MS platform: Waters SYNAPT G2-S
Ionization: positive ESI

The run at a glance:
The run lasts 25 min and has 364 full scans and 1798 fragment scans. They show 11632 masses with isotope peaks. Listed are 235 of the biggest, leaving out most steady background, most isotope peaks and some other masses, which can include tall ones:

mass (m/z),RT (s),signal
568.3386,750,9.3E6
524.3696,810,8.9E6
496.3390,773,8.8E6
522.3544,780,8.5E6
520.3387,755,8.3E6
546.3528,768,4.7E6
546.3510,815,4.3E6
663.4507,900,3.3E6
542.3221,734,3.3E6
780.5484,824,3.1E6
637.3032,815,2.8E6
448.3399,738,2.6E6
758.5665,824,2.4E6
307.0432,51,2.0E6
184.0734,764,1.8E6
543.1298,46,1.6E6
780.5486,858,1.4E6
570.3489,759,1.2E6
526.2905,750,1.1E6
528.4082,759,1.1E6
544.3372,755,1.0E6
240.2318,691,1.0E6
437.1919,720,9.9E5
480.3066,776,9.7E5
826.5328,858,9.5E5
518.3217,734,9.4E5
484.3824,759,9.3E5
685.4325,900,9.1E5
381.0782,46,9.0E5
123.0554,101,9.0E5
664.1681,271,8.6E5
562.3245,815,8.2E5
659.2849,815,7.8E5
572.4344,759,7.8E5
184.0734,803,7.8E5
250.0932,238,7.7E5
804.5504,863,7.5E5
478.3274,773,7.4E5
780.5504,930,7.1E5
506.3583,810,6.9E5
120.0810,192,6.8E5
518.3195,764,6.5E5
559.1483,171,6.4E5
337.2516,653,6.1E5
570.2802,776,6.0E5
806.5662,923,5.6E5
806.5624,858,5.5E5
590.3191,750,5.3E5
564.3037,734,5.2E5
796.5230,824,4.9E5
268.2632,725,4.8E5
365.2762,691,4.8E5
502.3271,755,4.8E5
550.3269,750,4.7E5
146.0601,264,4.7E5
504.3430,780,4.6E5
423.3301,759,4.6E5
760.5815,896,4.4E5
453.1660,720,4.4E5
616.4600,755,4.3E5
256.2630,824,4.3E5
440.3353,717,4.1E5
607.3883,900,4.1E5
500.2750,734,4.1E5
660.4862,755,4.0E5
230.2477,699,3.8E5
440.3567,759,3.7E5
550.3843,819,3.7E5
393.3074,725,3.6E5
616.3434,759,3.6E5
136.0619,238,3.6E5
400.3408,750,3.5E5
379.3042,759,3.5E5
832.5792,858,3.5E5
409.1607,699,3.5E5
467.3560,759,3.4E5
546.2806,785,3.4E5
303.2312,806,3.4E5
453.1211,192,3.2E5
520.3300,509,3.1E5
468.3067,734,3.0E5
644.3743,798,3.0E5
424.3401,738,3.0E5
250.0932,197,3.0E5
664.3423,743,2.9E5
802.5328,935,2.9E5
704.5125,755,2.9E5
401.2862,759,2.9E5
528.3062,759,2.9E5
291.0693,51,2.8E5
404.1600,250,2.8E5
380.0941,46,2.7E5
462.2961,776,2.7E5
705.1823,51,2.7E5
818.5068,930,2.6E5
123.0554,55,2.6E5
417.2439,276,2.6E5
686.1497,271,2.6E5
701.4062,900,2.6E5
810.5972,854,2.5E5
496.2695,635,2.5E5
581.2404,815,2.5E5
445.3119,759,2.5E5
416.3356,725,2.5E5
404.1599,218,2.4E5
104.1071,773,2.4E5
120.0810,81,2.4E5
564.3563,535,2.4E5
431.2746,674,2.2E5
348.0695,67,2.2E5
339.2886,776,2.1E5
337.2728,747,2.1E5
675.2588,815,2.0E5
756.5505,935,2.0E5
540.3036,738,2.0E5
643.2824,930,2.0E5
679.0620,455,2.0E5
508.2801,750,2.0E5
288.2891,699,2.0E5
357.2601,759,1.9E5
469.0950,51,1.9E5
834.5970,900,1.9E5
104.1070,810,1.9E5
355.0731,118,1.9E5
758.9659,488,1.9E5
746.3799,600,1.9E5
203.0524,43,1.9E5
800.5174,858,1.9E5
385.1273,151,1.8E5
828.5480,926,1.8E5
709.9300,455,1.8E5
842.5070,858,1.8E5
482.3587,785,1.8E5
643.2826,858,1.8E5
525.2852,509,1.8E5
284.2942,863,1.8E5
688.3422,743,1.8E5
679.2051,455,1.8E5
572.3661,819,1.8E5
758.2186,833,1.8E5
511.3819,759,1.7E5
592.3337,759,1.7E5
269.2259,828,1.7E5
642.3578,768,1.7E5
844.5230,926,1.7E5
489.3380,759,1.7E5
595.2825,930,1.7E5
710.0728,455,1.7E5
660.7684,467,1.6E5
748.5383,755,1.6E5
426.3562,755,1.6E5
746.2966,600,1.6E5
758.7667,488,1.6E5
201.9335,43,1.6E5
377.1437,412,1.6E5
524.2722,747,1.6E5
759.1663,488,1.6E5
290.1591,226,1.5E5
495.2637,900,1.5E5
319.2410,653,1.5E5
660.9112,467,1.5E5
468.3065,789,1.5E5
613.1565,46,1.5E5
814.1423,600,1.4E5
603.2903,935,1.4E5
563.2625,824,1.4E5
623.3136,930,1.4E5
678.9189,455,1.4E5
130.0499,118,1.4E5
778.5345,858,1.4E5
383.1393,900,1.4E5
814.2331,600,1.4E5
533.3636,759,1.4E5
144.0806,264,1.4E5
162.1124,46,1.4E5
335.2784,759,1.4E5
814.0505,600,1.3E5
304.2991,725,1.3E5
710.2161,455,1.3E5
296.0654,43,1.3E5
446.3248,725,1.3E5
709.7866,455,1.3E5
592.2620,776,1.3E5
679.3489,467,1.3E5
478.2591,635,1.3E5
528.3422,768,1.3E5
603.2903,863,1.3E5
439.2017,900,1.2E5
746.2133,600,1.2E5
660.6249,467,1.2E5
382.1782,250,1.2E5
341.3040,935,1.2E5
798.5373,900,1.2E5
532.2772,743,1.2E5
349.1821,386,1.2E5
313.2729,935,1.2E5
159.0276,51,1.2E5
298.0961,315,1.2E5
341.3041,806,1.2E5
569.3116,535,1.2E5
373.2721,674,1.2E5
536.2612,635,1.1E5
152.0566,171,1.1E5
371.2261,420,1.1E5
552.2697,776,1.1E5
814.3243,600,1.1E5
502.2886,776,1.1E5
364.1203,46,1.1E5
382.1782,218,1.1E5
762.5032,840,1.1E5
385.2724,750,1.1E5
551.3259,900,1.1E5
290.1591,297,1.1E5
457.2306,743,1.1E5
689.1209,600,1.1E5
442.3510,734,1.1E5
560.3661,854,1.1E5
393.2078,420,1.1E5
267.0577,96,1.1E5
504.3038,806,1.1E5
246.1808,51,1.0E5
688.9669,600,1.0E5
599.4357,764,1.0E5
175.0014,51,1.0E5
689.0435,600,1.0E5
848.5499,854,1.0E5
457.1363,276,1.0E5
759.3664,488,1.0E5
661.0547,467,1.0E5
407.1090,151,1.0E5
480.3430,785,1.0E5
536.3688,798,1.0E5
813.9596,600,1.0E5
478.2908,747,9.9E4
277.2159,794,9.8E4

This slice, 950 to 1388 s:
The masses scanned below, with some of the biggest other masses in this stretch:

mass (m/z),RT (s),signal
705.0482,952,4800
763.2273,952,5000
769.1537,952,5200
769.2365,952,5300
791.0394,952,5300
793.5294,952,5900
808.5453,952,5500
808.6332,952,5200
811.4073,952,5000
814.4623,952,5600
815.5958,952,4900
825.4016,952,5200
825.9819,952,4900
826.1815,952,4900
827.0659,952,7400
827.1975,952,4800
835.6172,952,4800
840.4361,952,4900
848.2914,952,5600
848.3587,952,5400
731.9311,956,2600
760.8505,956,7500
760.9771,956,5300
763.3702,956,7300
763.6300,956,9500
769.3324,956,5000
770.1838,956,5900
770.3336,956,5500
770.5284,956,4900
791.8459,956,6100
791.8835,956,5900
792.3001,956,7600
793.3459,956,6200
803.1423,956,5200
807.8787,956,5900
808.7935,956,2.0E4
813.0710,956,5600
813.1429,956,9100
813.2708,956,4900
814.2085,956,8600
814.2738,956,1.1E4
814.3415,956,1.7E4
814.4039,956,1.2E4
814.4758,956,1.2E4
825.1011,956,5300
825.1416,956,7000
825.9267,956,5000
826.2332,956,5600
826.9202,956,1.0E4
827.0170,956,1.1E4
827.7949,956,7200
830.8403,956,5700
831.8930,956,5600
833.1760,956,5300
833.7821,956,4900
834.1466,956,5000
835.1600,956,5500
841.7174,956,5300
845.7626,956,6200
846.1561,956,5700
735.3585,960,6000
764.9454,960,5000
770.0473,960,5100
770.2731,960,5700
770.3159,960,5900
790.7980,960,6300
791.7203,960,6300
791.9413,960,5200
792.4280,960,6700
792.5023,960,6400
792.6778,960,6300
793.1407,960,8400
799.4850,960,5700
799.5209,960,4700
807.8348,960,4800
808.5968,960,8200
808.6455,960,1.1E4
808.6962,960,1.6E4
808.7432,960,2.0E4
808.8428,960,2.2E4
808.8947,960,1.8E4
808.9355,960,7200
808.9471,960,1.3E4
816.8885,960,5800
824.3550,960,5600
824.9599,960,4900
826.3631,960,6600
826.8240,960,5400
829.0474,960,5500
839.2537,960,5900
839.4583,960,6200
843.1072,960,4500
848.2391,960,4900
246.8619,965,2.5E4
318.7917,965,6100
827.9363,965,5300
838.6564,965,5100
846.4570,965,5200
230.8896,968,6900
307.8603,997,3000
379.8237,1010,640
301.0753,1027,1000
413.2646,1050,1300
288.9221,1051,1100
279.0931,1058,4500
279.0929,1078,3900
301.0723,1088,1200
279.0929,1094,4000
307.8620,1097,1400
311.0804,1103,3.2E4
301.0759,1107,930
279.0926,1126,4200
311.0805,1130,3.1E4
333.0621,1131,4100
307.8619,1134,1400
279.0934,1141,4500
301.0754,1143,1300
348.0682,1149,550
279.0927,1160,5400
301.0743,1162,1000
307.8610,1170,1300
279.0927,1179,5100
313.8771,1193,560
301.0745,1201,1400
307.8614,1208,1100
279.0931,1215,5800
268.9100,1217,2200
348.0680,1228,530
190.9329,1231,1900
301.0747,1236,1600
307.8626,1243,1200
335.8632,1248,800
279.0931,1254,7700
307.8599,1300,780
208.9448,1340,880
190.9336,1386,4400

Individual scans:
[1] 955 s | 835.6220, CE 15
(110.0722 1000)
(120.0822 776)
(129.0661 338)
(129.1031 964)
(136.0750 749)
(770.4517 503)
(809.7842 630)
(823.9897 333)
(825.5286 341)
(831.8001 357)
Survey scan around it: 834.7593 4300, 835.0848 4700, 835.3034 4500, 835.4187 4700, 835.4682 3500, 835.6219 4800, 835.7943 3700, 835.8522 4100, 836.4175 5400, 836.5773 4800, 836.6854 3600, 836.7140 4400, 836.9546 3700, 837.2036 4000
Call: Small ions: 129.1031 C6H13N2O+. The spectrum may be mixed.

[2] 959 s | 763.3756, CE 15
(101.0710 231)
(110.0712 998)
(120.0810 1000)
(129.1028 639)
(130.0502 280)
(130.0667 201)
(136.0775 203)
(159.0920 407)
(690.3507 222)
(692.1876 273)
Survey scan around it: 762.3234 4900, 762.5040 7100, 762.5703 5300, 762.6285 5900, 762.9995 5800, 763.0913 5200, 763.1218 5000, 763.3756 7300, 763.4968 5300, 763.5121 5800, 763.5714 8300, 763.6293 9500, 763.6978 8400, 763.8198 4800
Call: Small ions: 130.0502 C5H8NO3+, 120.0810 C8H10N+, 101.0710 C4H9N2O+. Possible markers: 120.0810 (phenylalanine immonium). The spectrum may be mixed.

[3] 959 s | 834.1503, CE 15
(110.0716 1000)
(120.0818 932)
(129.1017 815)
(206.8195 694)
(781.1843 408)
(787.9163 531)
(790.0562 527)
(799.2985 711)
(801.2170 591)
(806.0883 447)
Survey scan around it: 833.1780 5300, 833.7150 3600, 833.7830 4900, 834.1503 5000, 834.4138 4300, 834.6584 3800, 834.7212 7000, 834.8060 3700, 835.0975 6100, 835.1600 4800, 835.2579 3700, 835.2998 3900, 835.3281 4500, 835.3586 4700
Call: Small ions: 120.0818 C8H10N+. Possible markers: 120.0818 (phenylalanine immonium). The spectrum may be mixed.

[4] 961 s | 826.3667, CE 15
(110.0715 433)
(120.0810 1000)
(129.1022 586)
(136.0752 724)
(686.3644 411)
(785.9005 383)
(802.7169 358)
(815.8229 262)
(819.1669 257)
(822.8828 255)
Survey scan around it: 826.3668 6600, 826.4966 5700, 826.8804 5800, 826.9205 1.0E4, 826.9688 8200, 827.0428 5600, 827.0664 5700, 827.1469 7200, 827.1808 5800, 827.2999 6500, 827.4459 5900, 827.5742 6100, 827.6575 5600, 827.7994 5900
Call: Small ions: 120.0810 C8H10N+. Possible markers: 120.0810 (phenylalanine immonium). The spectrum may be mixed.

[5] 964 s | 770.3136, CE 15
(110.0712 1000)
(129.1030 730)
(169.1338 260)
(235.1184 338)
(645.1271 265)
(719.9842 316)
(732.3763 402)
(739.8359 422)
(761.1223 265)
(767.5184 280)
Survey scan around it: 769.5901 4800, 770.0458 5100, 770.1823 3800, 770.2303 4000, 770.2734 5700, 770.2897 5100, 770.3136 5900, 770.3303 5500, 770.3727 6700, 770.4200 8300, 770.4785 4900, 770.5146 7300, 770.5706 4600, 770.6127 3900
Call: Small ions: 129.1030 C6H13N2O+. The spectrum may be mixed.

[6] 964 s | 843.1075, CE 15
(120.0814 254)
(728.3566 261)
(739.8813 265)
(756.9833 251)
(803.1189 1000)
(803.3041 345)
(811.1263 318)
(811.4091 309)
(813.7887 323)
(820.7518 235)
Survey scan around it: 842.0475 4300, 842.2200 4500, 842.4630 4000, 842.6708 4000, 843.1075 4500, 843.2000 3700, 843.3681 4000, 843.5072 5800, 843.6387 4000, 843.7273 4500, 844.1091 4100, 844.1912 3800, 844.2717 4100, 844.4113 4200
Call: Small ions: 120.0814 C8H10N+. Possible markers: 120.0814 (phenylalanine immonium). The spectrum may be mixed.

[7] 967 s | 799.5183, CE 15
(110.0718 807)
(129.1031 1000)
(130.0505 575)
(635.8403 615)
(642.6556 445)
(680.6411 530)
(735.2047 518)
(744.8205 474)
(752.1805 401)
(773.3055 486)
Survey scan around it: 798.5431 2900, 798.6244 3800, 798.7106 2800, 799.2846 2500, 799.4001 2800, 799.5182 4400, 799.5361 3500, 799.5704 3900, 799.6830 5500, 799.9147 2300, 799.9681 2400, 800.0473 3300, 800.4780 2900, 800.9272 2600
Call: Small ions: 130.0505 C5H8NO3+, 129.1031 C6H13N2O+. The spectrum may be mixed.

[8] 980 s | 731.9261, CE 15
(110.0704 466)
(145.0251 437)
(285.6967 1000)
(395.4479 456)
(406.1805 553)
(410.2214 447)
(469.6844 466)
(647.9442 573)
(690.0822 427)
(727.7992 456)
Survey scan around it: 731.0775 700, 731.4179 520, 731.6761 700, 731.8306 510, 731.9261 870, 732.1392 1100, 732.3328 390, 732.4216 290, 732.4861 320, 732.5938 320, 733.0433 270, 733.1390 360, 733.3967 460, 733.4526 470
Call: Unknown. The spectrum may be mixed.

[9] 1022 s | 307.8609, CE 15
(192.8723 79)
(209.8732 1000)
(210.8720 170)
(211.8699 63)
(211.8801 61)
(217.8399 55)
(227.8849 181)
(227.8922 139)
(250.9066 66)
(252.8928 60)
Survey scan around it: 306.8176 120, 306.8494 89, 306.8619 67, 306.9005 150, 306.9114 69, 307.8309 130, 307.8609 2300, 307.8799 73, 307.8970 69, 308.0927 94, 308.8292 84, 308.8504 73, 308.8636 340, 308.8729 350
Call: Likely inorganic or metal-containing ion. A better scan would help confirm this.

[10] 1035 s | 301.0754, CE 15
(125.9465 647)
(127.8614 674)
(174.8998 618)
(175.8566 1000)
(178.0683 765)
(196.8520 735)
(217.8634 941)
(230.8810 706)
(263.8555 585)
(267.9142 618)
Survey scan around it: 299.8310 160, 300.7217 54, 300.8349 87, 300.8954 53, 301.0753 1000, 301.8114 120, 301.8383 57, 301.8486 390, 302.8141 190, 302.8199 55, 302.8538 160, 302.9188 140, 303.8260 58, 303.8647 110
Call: Tentative composition C18H15NaOP+. Another ion of the same compound would help confirm this. Some main peaks are unassigned, so the spectrum may be mixed.

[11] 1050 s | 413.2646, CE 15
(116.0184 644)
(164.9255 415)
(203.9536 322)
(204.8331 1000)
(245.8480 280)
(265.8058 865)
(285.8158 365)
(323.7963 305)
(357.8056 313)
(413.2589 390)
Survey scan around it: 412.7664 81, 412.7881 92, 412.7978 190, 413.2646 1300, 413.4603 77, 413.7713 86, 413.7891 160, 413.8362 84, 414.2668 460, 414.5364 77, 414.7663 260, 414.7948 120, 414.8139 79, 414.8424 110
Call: Not annotated. The spectrum may be mixed.

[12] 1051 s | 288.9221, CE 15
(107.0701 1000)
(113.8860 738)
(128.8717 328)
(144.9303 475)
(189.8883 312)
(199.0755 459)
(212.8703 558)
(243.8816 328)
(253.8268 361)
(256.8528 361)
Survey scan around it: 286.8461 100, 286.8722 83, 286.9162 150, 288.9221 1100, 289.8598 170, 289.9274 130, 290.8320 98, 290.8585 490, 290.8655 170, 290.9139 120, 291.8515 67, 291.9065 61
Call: Unknown.

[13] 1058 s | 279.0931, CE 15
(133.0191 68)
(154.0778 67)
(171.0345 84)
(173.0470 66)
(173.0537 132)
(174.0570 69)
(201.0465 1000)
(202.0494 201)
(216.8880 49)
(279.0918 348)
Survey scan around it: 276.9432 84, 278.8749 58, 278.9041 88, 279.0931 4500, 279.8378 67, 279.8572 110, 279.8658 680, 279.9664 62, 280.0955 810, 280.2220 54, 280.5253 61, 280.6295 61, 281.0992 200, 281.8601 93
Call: [M+H]+ of C18H15OP; best candidate, uncertain: Triphenylphosphine oxide, O=P(c1ccccc1)(c1ccccc1)c1ccccc1. Class: Benzene and substituted derivatives. A better scan would help confirm this.
Structure candidates for C18H15OP [M+H]+, most likely first: Triphenylphosphine oxide, O=P(c1ccccc1)(c1ccccc1)c1ccccc1 0.54 | not listed 0.46
Peak assignments: 279.0918 precursor | 201.0465 C12H10OP+

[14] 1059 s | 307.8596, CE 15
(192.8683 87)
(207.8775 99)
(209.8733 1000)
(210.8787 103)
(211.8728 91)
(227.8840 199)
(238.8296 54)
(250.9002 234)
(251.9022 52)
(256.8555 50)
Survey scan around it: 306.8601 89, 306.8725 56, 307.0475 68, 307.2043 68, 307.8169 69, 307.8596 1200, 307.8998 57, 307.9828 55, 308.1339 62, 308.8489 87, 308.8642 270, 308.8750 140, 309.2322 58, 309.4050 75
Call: Likely inorganic or metal-containing ion.

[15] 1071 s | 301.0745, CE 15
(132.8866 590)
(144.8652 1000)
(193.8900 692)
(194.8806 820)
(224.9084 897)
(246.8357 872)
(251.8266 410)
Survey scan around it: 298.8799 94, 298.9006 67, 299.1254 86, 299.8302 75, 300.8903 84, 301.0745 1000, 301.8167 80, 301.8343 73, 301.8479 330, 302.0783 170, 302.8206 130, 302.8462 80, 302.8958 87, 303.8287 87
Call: Ion formula C18H15NaOP+; adduct and structure open. Another ion of the same compound would help confirm this. Some main peaks are unassigned, so the spectrum may be mixed.

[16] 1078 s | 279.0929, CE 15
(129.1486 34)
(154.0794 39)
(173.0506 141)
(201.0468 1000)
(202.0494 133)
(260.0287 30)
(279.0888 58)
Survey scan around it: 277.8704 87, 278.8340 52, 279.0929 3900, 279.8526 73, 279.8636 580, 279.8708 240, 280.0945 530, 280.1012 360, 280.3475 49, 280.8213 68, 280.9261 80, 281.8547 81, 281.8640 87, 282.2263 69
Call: [M+H]+ of C18H15OP, probably Triphenylphosphine oxide, O=P(c1ccccc1)(c1ccccc1)c1ccccc1. Class: Benzene and substituted derivatives. A better scan would help confirm this.
Structure candidates for C18H15OP [M+H]+, most likely first: Triphenylphosphine oxide, O=P(c1ccccc1)(c1ccccc1)c1ccccc1 0.82 | not listed 0.18
Peak assignments: 201.0468 C12H10OP+

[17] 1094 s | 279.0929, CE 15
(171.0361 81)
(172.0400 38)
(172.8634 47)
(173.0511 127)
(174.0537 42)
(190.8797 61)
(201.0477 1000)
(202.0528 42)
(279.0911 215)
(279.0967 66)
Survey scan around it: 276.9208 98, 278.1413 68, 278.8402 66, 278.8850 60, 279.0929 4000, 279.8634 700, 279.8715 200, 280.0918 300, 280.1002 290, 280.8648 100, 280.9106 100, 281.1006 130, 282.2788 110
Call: [M+H]+ of C18H15OP; best candidate, uncertain: Triphenylphosphine oxide, O=P(c1ccccc1)(c1ccccc1)c1ccccc1. Class: Benzene and substituted derivatives.
Structure candidates for C18H15OP [M+H]+, most likely first: Triphenylphosphine oxide, O=P(c1ccccc1)(c1ccccc1)c1ccccc1 0.69 | not listed 0.31
Peak assignments: 279.0967 precursor | 279.0911 precursor | 201.0477 C12H10OP+

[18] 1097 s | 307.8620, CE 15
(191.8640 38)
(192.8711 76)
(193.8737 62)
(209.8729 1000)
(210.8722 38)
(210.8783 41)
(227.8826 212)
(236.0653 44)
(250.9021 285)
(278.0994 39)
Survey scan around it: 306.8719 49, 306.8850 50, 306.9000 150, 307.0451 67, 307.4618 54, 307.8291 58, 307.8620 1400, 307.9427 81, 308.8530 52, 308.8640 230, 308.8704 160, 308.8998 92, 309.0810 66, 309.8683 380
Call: Likely inorganic or metal-containing ion.

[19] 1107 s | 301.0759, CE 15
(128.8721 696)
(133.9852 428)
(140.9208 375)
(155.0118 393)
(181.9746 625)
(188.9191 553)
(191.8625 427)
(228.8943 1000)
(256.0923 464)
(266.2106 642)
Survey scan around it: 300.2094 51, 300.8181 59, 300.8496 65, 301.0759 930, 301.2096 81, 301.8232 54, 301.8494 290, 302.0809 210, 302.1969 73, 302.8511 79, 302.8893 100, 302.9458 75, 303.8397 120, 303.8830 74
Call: Ion formula C18H15NaOP+; adduct and structure open. Another ion of the same compound would help confirm this. Some main peaks are unassigned, so the spectrum may be mixed.

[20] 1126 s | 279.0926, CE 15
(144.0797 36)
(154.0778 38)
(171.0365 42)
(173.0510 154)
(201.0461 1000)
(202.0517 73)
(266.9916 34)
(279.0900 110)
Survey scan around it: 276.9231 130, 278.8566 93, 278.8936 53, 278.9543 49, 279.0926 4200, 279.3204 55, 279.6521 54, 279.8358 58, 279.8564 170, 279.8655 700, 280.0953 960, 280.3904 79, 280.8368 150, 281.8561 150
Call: [M+H]+ of C18H15OP; best candidate, uncertain: Triphenylphosphine oxide, O=P(c1ccccc1)(c1ccccc1)c1ccccc1. Class: Benzene and substituted derivatives.
Structure candidates for C18H15OP [M+H]+, most likely first: Triphenylphosphine oxide, O=P(c1ccccc1)(c1ccccc1)c1ccccc1 0.69 | not listed 0.31
Peak assignments: 201.0461 C12H10OP+

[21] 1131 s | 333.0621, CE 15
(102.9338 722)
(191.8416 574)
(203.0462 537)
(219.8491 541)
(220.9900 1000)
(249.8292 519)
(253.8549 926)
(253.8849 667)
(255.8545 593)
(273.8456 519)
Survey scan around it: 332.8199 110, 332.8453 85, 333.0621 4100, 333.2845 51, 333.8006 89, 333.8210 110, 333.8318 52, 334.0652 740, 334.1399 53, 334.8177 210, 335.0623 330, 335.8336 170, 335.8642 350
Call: Tentative composition C12H14N4NaO4S+. Another ion of the same compound would help confirm this. Some main peaks are unassigned, so the spectrum may be mixed.

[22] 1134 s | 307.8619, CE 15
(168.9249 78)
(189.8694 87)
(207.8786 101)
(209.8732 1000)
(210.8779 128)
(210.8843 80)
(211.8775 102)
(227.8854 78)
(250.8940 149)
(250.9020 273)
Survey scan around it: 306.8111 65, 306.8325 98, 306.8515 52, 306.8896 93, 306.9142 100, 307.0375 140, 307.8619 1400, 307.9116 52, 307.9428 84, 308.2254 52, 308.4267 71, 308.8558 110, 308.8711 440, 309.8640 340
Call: Likely inorganic or metal-containing ion. A better scan would help confirm this.

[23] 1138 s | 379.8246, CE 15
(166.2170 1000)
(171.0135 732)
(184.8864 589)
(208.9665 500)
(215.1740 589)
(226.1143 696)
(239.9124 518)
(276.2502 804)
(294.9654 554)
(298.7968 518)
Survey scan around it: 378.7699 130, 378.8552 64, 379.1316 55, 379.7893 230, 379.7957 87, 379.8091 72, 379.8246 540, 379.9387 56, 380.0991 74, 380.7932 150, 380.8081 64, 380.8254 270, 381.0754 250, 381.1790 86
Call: Unknown. The spectrum may be mixed.

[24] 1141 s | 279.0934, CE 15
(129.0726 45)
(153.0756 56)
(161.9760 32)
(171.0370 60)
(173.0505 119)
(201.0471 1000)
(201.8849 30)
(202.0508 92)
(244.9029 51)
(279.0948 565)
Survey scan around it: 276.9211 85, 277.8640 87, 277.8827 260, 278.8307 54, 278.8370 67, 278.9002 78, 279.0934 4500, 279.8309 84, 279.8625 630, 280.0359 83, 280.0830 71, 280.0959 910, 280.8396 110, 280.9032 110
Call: [M+H]+ of C18H15OP; best candidate, uncertain: Triphenylphosphine oxide, O=P(c1ccccc1)(c1ccccc1)c1ccccc1. Class: Benzene and substituted derivatives. A better scan would help confirm this.
Structure candidates for C18H15OP [M+H]+, most likely first: Triphenylphosphine oxide, O=P(c1ccccc1)(c1ccccc1)c1ccccc1 0.69 | not listed 0.31
Peak assignments: 279.0948 precursor | 201.0471 C12H10OP+

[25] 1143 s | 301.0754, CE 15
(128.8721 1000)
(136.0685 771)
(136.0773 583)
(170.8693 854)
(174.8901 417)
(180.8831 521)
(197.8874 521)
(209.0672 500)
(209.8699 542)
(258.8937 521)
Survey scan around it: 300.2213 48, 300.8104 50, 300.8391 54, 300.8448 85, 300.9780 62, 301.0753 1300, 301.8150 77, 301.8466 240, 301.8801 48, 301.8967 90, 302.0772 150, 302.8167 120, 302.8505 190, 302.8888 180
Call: Tentative composition C18H15NaOP+. Another ion of the same compound would help confirm this. Some main peaks are unassigned, so the spectrum may be mixed.

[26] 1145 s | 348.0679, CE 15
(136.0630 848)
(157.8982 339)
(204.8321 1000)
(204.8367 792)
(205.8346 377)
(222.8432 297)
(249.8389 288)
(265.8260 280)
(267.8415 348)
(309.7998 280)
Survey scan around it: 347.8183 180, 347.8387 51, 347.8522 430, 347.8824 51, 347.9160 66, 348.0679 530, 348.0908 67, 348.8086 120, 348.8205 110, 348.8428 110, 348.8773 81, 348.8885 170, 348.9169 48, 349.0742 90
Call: Tentative composition C10H15N5O7P+. A better scan would help confirm this. Some main peaks are unassigned, so the spectrum may be mixed. The spectrum may be mixed.

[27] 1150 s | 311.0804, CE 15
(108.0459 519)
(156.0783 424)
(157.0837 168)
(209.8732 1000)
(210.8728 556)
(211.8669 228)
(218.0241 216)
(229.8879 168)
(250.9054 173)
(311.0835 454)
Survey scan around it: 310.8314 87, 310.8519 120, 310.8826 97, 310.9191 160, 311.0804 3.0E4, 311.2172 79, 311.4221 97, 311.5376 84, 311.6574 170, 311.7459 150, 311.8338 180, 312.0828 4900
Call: Tentative composition C12H15N4O4S+. A better scan would help confirm this. Some main peaks are unassigned, so the spectrum may be mixed.

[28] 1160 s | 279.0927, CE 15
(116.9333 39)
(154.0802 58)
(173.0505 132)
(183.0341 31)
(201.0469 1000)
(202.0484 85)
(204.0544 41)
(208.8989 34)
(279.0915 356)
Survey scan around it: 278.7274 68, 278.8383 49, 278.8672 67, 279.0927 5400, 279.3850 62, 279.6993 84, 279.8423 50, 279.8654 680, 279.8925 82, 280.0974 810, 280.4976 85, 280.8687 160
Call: [M+H]+ of C18H15OP; best candidate, uncertain: Triphenylphosphine oxide, O=P(c1ccccc1)(c1ccccc1)c1ccccc1. Class: Benzene and substituted derivatives. A better scan would help confirm this.
Structure candidates for C18H15OP [M+H]+, most likely first: Triphenylphosphine oxide, O=P(c1ccccc1)(c1ccccc1)c1ccccc1 0.63 | not listed 0.37
Peak assignments: 279.0915 precursor | 201.0469 C12H10OP+

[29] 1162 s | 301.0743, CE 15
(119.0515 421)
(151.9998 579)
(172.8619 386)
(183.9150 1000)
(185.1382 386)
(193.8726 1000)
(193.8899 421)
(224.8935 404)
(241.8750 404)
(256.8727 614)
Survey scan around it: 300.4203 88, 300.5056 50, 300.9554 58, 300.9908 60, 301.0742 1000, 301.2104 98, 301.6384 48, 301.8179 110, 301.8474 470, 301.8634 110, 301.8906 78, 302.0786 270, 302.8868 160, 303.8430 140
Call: Ion formula C18H15NaOP+; adduct and structure open. Another ion of the same compound would help confirm this. Some main peaks are unassigned, so the spectrum may be mixed.

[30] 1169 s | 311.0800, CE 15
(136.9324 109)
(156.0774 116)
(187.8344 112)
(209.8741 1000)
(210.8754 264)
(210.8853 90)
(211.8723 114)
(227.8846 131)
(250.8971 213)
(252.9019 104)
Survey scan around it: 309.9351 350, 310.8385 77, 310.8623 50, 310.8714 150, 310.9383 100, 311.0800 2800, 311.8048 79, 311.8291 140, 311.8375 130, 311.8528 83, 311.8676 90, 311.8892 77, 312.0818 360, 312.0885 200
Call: Tentative composition C12H15N4O4S+. A better scan would help confirm this. Some main peaks are unassigned, so the spectrum may be mixed.

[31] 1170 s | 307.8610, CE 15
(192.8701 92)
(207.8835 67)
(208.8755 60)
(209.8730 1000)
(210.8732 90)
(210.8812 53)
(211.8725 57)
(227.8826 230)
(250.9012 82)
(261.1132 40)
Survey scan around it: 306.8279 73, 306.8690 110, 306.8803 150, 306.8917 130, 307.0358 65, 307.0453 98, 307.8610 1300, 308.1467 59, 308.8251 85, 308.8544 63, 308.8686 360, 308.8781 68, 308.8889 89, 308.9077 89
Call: Likely inorganic or metal-containing ion.

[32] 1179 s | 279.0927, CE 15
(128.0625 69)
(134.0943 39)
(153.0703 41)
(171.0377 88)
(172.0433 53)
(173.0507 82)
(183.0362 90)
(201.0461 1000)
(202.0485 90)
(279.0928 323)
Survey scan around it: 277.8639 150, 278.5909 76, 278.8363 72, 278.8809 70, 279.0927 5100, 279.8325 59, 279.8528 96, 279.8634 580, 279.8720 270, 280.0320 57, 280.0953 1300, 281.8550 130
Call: [M+H]+ of C18H15OP; best candidate, uncertain: Triphenylphosphine oxide, O=P(c1ccccc1)(c1ccccc1)c1ccccc1. Class: Benzene and substituted derivatives.
Structure candidates for C18H15OP [M+H]+, most likely first: Triphenylphosphine oxide, O=P(c1ccccc1)(c1ccccc1)c1ccccc1 0.68 | not listed 0.32
Peak assignments: 279.0928 precursor | 201.0461 C12H10OP+

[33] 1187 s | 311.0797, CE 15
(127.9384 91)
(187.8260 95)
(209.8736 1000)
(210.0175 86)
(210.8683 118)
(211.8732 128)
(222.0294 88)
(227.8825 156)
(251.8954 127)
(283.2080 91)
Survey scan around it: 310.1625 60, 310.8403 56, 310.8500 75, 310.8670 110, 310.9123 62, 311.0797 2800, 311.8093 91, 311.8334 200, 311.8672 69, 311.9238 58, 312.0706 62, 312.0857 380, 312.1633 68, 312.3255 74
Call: Tentative composition C12H15N4O4S+. A better scan would help confirm this. Some main peaks are unassigned, so the spectrum may be mixed.

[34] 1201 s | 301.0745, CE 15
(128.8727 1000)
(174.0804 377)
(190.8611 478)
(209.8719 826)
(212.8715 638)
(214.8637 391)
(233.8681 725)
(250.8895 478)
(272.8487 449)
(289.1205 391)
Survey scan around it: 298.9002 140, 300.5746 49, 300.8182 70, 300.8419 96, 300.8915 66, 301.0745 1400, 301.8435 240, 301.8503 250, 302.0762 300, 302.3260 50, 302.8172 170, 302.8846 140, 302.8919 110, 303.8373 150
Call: Ion formula C18H15NaOP+; adduct and structure open. Another ion of the same compound would help confirm this. Some main peaks are unassigned, so the spectrum may be mixed.

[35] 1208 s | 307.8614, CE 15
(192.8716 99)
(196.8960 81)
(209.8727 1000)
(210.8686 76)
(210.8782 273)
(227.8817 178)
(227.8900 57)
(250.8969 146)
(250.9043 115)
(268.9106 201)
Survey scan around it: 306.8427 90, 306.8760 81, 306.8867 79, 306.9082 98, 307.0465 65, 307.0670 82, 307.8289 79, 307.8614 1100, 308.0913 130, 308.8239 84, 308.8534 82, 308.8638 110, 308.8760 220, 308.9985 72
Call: Likely inorganic or metal-containing ion.

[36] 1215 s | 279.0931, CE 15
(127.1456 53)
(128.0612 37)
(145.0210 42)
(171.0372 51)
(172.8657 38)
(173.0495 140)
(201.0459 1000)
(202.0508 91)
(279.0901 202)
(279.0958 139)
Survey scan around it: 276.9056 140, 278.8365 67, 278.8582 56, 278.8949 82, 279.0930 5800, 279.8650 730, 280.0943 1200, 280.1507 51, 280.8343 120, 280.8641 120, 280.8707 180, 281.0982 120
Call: [M+H]+ of C18H15OP; best candidate, uncertain: Triphenylphosphine oxide, O=P(c1ccccc1)(c1ccccc1)c1ccccc1. Class: Benzene and substituted derivatives. A better scan would help confirm this.
Structure candidates for C18H15OP [M+H]+, most likely first: Triphenylphosphine oxide, O=P(c1ccccc1)(c1ccccc1)c1ccccc1 0.70 | not listed 0.30
Peak assignments: 279.0958 precursor | 279.0901 precursor | 201.0459 C12H10OP+

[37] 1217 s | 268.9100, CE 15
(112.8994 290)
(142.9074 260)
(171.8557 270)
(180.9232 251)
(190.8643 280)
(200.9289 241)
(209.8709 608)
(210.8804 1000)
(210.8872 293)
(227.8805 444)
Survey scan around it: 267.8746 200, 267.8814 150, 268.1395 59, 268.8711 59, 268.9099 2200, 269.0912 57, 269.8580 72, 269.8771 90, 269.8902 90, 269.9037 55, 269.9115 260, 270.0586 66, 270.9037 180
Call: Neutral losses: C6H6 to 190.8643.

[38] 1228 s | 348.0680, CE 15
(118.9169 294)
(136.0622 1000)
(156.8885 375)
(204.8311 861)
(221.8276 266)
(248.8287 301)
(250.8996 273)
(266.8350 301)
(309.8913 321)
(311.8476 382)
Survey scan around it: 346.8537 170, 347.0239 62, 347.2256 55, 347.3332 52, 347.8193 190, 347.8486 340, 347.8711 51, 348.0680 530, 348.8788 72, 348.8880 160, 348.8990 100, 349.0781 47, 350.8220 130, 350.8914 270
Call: Tentative composition C10H15N5O7P+. The call may need more than this one scan. Some main peaks are unassigned, so the spectrum may be mixed. The spectrum may be mixed.

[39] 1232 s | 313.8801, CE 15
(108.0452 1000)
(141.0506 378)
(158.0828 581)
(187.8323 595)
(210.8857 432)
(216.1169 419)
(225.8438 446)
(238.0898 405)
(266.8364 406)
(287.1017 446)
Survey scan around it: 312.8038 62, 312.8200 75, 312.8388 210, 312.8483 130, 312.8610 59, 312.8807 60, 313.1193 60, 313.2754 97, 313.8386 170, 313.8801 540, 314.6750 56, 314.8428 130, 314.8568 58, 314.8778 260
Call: Small ions: 108.0452 C6H6NO+. The spectrum may be mixed.

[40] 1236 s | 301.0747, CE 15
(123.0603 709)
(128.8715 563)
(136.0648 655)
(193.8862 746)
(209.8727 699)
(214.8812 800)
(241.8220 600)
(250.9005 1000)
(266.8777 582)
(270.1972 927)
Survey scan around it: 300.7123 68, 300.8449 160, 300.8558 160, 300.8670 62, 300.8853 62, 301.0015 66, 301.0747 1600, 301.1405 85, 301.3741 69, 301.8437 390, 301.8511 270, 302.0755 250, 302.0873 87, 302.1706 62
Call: Ion formula C18H15NaOP+; adduct and structure open. Another ion of the same compound would help confirm this. Some main peaks are unassigned, so the spectrum may be mixed.

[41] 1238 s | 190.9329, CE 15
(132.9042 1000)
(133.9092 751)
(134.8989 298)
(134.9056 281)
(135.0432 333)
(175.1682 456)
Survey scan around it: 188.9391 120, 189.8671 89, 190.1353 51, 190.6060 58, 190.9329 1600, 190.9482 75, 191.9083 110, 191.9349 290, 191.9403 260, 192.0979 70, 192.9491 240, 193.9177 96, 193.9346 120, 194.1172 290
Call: Likely inorganic or metal-containing ion.

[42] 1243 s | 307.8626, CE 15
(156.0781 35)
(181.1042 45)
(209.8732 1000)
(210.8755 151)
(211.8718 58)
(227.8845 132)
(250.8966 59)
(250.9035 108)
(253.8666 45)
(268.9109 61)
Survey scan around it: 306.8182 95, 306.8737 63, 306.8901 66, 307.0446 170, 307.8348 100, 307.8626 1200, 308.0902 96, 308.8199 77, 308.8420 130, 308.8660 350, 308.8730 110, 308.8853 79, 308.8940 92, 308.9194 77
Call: Likely inorganic or metal-containing ion. A better scan would help confirm this.

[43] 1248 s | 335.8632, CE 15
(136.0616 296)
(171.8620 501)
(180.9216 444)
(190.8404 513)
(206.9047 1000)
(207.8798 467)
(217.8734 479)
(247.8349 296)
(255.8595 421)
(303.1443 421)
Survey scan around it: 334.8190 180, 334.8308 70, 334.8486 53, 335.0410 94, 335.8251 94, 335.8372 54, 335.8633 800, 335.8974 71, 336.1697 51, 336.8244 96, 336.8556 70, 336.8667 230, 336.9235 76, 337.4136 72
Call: Not annotated. The spectrum may be mixed.

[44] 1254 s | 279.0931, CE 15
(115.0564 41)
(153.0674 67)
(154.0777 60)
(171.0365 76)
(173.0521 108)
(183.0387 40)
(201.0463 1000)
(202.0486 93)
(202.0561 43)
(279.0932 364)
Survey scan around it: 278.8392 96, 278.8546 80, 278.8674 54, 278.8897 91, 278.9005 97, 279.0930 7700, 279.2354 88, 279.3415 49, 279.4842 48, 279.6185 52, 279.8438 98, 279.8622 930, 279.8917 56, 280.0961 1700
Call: [M+H]+ of C18H15OP; best candidate, uncertain: Triphenylphosphine oxide, O=P(c1ccccc1)(c1ccccc1)c1ccccc1. Class: Benzene and substituted derivatives. A better scan would help confirm this.
Structure candidates for C18H15OP [M+H]+, most likely first: Triphenylphosphine oxide, O=P(c1ccccc1)(c1ccccc1)c1ccccc1 0.69 | not listed 0.31
Peak assignments: 279.0932 precursor | 201.0463 C12H10OP+

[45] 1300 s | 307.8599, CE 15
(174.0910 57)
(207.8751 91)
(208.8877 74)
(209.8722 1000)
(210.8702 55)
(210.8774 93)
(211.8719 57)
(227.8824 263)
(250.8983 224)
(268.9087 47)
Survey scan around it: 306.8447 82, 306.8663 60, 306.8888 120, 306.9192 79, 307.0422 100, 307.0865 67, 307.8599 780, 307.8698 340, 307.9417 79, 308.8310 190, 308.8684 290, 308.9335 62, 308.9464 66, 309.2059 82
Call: Likely inorganic or metal-containing ion. The spectrum may be mixed.

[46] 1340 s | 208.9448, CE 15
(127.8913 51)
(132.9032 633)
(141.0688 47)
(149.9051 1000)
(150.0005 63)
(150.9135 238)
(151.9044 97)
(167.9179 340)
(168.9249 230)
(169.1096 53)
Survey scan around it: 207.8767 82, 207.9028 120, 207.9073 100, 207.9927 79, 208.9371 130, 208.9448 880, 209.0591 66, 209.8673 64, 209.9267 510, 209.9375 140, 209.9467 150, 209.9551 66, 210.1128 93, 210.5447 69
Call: Likely inorganic or metal-containing ion.

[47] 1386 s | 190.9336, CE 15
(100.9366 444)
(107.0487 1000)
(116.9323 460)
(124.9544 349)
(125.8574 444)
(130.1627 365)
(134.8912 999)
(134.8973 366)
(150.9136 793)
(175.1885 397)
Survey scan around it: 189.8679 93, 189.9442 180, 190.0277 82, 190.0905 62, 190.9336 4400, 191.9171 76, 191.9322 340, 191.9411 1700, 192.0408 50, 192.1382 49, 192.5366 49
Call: Likely inorganic or metal-containing ion. A better scan would help confirm this.

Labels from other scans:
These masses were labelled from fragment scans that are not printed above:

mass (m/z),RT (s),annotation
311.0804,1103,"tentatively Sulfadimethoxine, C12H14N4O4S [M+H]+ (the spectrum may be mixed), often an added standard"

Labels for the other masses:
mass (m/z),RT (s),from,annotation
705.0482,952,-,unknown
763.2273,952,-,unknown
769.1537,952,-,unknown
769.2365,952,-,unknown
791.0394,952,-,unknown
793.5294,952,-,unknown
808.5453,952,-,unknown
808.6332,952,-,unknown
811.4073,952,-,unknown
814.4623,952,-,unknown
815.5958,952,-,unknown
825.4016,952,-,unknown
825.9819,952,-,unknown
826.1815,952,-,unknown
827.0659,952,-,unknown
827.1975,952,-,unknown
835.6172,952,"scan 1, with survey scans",probably an isotope peak of 835.2722
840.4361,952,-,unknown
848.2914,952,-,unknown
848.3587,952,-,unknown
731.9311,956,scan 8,unknown
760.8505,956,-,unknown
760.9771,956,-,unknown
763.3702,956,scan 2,unknown
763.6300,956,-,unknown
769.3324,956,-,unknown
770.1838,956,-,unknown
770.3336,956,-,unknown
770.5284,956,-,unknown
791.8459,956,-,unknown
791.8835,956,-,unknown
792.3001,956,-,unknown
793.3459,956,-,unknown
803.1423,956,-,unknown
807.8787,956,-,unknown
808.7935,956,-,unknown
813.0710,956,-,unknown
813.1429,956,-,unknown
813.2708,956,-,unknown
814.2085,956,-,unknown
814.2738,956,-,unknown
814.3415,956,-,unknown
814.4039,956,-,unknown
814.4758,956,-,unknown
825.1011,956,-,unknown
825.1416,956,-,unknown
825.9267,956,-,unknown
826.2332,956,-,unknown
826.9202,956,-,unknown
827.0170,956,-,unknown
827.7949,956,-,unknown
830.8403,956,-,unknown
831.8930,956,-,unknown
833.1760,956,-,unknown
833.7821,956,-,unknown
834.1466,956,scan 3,unknown
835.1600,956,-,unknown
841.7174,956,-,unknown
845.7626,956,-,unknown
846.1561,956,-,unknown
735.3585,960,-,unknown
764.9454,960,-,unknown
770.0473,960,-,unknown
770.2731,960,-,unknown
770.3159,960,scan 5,unknown
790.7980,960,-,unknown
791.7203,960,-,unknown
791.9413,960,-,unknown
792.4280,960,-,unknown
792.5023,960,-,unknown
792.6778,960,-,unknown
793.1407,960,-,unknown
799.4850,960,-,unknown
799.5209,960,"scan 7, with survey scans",probably an isotope peak of 799.1811
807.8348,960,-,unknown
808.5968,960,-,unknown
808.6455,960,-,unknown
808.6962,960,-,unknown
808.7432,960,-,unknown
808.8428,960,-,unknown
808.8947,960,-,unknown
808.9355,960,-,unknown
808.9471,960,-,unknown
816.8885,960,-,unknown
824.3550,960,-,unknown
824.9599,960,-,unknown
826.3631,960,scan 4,unknown
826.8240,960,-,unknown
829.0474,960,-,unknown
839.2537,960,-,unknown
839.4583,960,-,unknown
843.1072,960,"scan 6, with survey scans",probably an isotope peak of 842.1262
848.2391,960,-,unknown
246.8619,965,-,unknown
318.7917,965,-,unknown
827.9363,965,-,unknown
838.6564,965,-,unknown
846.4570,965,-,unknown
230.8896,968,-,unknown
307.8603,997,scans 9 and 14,probably an inorganic or metal-containing ion
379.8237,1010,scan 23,unknown
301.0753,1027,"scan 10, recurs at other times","tentatively C18H15NaOP+ (the spectrum may be mixed) (perhaps background, or a peak's tail)"
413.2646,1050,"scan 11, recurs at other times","unknown (perhaps background, or a peak's tail)"
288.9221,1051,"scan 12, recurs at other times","unknown (perhaps background, or a peak's tail)"
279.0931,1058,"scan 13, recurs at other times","tentatively Triphenylphosphine oxide, C18H15OP [M+H]+, usually a lab contaminant (perhaps background, or a peak's tail)"
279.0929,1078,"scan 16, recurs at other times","likely Triphenylphosphine oxide, C18H15OP [M+H]+, usually a lab contaminant (perhaps background, or a peak's tail)"
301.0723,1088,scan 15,probably C18H15NaOP+ (the spectrum may be mixed)
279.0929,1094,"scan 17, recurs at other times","tentatively Triphenylphosphine oxide, C18H15OP [M+H]+, usually a lab contaminant (perhaps background, or a peak's tail)"
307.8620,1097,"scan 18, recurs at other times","probably an inorganic or metal-containing ion (perhaps background, or a peak's tail)"
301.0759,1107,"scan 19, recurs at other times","probably C18H15NaOP+ (the spectrum may be mixed) (perhaps background, or a peak's tail)"
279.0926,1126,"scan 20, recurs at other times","tentatively Triphenylphosphine oxide, C18H15OP [M+H]+, usually a lab contaminant (perhaps background, or a peak's tail)"
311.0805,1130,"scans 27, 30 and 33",tentatively C12H15N4O4S+ (the spectrum may be mixed)
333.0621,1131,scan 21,tentatively C12H14N4NaO4S+ (the spectrum may be mixed)
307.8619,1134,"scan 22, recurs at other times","probably an inorganic or metal-containing ion (perhaps background, or a peak's tail)"
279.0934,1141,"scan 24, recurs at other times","tentatively Triphenylphosphine oxide, C18H15OP [M+H]+, usually a lab contaminant (perhaps background, or a peak's tail)"
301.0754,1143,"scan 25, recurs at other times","tentatively C18H15NaOP+ (the spectrum may be mixed) (perhaps background, or a peak's tail)"
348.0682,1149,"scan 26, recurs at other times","tentatively C10H15N5O7P+ (the spectrum may be mixed) (perhaps background, or a peak's tail)"
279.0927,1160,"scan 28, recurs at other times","tentatively Triphenylphosphine oxide, C18H15OP [M+H]+, usually a lab contaminant (perhaps background, or a peak's tail)"
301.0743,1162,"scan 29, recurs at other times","probably C18H15NaOP+ (the spectrum may be mixed) (perhaps background, or a peak's tail)"
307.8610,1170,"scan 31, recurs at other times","probably an inorganic or metal-containing ion (perhaps background, or a peak's tail)"
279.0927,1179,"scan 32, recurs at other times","tentatively Triphenylphosphine oxide, C18H15OP [M+H]+, usually a lab contaminant (perhaps background, or a peak's tail)"
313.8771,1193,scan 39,unknown
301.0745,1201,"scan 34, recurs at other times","probably C18H15NaOP+ (the spectrum may be mixed) (perhaps background, or a peak's tail)"
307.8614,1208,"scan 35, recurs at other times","probably an inorganic or metal-containing ion (perhaps background, or a peak's tail)"
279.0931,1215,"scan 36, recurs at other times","tentatively Triphenylphosphine oxide, C18H15OP [M+H]+, usually a lab contaminant (perhaps background, or a peak's tail)"
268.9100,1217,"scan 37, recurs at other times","unknown (perhaps background, or a peak's tail)"
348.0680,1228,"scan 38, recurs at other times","tentatively C10H15N5O7P+ (the spectrum may be mixed) (perhaps background, or a peak's tail)"
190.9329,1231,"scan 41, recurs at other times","probably an inorganic or metal-containing ion (perhaps background, or a peak's tail)"
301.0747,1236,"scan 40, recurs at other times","probably C18H15NaOP+ (the spectrum may be mixed) (perhaps background, or a peak's tail)"
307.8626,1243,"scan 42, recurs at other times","probably an inorganic or metal-containing ion (perhaps background, or a peak's tail)"
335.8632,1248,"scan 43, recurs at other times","unknown (perhaps background, or a peak's tail)"
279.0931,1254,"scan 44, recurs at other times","tentatively Triphenylphosphine oxide, C18H15OP [M+H]+, usually a lab contaminant (perhaps background, or a peak's tail)"
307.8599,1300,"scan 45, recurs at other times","probably an inorganic or metal-containing ion (perhaps background, or a peak's tail)"
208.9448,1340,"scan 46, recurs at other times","probably an inorganic or metal-containing ion (perhaps background, or a peak's tail)"
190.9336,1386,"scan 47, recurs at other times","probably an inorganic or metal-containing ion (perhaps background, or a peak's tail)"